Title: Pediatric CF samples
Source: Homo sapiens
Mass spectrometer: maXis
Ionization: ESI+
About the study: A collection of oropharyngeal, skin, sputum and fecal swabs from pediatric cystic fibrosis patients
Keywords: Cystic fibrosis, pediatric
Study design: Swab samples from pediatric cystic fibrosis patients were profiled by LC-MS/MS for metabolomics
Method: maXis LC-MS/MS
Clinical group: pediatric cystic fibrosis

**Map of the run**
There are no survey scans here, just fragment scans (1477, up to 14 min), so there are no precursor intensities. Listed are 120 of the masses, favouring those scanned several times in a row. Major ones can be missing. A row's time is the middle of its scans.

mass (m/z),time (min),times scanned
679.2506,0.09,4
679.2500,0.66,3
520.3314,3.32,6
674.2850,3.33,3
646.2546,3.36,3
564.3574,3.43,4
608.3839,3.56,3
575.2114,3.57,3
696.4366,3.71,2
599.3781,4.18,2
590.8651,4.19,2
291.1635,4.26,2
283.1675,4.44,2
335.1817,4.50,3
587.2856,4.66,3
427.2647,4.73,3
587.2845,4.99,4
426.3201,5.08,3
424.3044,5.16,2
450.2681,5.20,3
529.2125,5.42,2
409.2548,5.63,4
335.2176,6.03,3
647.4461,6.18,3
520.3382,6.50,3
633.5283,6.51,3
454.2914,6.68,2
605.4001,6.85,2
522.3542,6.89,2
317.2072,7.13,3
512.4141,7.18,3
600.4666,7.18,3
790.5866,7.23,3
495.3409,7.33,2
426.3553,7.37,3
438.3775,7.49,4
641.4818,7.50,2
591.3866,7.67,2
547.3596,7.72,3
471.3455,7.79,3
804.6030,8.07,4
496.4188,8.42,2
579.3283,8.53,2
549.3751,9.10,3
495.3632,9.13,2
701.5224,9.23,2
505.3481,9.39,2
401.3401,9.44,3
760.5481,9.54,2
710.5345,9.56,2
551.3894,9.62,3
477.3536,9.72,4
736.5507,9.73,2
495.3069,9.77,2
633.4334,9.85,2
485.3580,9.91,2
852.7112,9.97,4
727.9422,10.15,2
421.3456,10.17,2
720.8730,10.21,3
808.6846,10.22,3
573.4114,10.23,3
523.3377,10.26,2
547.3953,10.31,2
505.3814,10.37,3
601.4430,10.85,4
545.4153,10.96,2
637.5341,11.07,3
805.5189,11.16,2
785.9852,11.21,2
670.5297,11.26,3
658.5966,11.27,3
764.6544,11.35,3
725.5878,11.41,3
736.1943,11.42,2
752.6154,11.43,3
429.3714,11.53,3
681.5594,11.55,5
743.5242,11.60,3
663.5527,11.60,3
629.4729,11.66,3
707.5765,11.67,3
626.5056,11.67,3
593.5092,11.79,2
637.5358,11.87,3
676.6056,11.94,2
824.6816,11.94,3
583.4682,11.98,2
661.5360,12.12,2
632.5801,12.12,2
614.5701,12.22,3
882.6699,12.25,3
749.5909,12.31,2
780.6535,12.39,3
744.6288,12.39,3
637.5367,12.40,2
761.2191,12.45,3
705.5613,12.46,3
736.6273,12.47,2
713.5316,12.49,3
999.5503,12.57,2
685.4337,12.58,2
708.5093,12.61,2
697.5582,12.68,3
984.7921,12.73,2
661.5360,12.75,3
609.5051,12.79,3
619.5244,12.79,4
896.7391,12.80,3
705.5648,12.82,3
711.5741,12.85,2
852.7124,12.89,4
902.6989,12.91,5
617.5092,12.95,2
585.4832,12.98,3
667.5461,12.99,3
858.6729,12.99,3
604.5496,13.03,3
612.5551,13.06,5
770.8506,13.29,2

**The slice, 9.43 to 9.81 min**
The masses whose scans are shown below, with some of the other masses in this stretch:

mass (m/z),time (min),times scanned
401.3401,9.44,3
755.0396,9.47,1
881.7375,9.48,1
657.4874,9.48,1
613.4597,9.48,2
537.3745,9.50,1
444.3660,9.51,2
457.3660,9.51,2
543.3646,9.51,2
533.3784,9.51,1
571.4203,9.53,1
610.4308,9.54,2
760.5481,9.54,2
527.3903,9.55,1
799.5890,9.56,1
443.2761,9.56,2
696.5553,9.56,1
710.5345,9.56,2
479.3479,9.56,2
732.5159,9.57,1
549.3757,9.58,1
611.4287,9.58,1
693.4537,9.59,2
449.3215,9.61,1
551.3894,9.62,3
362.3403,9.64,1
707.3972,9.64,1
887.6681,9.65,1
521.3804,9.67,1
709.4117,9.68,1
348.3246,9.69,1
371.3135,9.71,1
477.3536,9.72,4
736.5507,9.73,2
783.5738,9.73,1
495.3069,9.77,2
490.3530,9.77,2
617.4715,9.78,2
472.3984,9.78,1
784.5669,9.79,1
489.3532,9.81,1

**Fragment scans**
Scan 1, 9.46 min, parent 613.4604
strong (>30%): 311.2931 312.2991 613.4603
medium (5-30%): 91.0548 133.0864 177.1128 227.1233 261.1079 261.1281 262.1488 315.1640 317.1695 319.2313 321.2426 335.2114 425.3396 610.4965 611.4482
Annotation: Fragments with one fitting formula: 133.0864 C6H13O3+, 91.0548 C7H7+. Commonly read as 133.0864 (polyethylene glycol unit), 91.0548 (benzyl or tropylium), though other structures fit.

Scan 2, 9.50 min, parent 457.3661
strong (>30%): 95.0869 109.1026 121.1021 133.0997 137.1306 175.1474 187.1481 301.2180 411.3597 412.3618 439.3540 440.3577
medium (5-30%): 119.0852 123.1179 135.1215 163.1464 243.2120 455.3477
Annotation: The ion is C30H49O3+.

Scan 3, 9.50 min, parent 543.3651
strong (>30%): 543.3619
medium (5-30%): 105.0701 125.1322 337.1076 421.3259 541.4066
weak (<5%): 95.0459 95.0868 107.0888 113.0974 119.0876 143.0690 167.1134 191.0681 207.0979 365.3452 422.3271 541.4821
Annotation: Fragments with one fitting formula: 125.1322 C9H17+, 105.0701 C8H9+.

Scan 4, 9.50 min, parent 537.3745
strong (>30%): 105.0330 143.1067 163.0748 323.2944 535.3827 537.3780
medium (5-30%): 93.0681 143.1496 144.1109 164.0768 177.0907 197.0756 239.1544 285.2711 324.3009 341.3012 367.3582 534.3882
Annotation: Fragments with one fitting formula: 143.1067 C8H15O2+.

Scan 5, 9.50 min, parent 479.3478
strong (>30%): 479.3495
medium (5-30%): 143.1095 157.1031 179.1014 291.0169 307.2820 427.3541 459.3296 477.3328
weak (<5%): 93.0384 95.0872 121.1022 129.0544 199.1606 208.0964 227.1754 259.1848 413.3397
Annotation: Ion formula probably C30H48NaO3+.

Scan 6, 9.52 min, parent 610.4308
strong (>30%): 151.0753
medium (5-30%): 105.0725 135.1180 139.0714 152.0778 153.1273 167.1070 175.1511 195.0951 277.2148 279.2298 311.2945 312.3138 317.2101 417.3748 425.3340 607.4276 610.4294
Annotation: Fragments with one fitting formula: 167.1070 C10H15O2+, 153.1273 C10H17O+.

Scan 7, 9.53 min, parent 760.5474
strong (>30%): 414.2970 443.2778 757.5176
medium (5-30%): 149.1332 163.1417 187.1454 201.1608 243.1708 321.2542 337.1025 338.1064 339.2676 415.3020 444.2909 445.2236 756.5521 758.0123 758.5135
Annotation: Ion formula probably C48H74NO6+.

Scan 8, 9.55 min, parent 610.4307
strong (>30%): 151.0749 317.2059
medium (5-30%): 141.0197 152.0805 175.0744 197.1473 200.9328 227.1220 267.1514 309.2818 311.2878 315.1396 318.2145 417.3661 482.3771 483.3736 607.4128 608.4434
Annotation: Unknown.

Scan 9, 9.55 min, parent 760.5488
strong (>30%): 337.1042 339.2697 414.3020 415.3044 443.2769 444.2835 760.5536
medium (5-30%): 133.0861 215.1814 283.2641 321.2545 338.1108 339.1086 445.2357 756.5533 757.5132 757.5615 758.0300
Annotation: Ion formula probably C48H74NO6+. This scan alone may not settle the call.

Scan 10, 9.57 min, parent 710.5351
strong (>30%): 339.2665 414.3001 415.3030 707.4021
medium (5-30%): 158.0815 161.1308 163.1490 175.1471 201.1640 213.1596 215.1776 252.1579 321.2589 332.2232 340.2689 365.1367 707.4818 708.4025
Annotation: Ion formula probably C44H72NO6+. Confidence 0.53.
Structure candidates for C44H71NO6 [M+H]+, most likely first: CCC=CCC=CCC=CCCCCCCCC(=O)OC1CCC2(C)C(CCC3C2CC(O)C2(C)C(C(C)CCC(=O)NCC(=O)O)CCC32)C1: 0.28 | not listed: 0.72
Fragment ions: m/z 414.3001 C26H40NO3+ | m/z 365.1367 C22H21O5+ | m/z 339.2665 C24H35O+ | m/z 252.1579 C14H22NO3+ | m/z 201.1640 C15H21+ | m/z 175.1471 C13H19+ | m/z 158.0815 C7H12NO3+

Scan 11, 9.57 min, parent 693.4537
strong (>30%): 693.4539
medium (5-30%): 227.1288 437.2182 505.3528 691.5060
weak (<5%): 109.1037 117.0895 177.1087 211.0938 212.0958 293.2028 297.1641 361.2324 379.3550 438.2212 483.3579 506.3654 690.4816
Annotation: Ion formula probably C37H66NaO10+. Another ion of the same compound would help confirm this.

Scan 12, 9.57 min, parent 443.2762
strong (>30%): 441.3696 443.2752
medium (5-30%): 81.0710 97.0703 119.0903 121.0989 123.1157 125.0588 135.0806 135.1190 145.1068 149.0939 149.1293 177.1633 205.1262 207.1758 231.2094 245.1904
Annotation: Fragments with one fitting formula: 135.0806 C9H11O+.

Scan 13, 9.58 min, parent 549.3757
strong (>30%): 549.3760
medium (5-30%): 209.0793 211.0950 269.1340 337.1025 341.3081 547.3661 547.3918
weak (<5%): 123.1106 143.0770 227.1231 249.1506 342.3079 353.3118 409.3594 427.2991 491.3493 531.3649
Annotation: Mass differences fit H2O to 531.3649.

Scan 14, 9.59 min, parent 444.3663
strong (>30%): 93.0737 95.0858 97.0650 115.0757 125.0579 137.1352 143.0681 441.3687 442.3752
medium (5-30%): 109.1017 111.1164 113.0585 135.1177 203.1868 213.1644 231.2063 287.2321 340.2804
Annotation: Ion formula probably C25H50NO5+.

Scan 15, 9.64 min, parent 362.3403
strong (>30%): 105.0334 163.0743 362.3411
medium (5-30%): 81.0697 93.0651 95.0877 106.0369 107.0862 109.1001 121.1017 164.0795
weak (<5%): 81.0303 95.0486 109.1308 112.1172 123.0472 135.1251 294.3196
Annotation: Ion formula probably C24H44NO+. Confidence 0.66.
Fragment ions: m/z 362.3411 precursor | m/z 121.1017 C9H13+ | m/z 109.1001 C8H13+ | m/z 107.0862 C8H11+ | m/z 105.0334 C7H5O+ | m/z 81.0697 C6H9+

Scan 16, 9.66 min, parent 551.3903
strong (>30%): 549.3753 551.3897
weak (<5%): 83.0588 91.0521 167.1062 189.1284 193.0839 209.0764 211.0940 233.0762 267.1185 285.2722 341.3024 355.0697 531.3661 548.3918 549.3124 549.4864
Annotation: Ion formula probably C30H56NaO7+. Another ion of the same compound would help confirm this.

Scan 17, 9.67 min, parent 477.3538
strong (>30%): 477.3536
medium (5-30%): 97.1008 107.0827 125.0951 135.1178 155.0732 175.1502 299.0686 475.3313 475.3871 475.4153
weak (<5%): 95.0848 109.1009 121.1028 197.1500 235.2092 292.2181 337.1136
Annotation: Fragments with one fitting formula: 109.1009 C8H13+, 97.1008 C7H13+, 95.0848 C7H11+.

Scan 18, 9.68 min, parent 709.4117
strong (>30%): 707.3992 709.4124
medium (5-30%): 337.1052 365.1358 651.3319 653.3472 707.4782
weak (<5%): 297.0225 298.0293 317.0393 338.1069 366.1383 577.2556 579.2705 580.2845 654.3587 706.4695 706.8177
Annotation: Formula candidates: C31H66O15P+, score 0.24; C36H62NaO12+, score 0.10.

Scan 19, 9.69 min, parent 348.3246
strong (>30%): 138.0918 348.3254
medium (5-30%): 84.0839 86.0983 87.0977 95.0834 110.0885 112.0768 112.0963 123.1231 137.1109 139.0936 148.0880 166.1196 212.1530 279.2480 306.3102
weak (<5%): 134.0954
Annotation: Ion formula probably C23H42NO+.

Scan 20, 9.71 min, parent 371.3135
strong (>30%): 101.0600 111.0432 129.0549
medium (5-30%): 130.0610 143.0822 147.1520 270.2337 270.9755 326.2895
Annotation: Tentatively Di(2-ethylhexyl) adipate, CCCCC(CC)COC(=O)CCCCC(=O)OCC(CC)CCCC (C22H42O4, [M+H]+). Confidence 0.54. Class: Fatty Acyls.
Structure candidates for C22H42O4 [M+H]+, most likely first: Di(2-ethylhexyl) adipate, CCCCC(CC)COC(=O)CCCCC(=O)OCC(CC)CCCC: 0.54 | Dioctyl adipate, CCCCCCCCOC(=O)CCCCC(=O)OCCCCCCCC: 0.10 | not listed: 0.36
Fragment ions: m/z 270.2337 C20H30+• | m/z 129.0549 C6H9O3+ | m/z 111.0432 C6H7O2+ | m/z 101.0600 C5H9O2+

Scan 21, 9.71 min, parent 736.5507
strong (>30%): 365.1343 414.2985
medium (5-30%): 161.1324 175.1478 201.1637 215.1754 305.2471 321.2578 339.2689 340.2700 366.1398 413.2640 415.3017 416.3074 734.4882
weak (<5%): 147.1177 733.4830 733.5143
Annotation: Ion formula probably C46H74NO6+. The call may need more than this one scan.

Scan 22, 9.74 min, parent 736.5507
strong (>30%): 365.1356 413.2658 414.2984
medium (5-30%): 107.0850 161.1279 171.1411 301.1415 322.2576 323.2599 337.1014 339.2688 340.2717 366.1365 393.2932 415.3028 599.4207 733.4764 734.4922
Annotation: Ion formula probably C46H74NO6+. The call may need more than this one scan.

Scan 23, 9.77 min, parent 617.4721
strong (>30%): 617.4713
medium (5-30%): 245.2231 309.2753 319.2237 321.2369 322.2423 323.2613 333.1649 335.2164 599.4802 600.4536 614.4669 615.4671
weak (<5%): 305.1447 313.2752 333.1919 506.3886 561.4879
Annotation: Ion formula probably C36H66NaO6+. This scan alone may not settle the call.

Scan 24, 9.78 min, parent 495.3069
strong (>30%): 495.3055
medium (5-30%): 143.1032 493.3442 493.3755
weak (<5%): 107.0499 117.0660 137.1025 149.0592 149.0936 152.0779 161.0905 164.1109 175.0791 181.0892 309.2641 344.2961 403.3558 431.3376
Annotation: Fragments with one fitting formula: 117.0660 C4H9N2O2+.

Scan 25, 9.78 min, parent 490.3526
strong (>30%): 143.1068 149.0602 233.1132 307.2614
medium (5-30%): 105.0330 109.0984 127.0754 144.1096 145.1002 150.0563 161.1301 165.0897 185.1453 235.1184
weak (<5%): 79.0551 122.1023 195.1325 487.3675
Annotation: Fragments with one fitting formula: 143.1068 C8H15O2+, 127.0754 C7H11O2+.

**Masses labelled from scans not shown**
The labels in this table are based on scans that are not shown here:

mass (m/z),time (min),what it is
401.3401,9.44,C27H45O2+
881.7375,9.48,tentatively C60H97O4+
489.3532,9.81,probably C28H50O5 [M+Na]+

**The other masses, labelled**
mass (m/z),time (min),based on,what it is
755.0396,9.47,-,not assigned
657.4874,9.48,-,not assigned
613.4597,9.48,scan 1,not assigned
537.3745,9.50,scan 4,not assigned
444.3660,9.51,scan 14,tentatively C25H50NO5+
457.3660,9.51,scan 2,probably C30H49O3+
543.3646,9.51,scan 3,not assigned
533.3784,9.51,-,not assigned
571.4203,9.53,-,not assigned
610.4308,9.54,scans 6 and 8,not assigned
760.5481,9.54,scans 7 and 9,tentatively C48H74NO6+
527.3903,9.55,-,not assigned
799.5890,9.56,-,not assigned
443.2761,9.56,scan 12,not assigned
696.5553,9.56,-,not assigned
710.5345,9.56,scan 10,tentatively C44H72NO6+
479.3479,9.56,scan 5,tentatively C30H48NaO3+
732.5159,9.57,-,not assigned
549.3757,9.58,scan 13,not assigned
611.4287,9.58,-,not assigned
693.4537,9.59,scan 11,tentatively C37H66NaO10+
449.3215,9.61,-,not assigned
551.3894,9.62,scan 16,tentatively C30H56NaO7+
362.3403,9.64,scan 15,tentatively C24H44NO+
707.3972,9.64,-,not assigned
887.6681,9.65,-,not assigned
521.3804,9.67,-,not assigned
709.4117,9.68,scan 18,not assigned
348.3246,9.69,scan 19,tentatively C23H42NO+
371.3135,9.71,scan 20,"tentatively Di(2-ethylhexyl) adipate, C22H42O4 [M+H]+, usually a lab contaminant"
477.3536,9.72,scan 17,not assigned
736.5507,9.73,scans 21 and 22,tentatively C46H74NO6+
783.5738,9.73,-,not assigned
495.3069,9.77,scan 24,not assigned
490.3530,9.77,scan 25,not assigned
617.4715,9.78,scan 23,tentatively C36H66NaO6+
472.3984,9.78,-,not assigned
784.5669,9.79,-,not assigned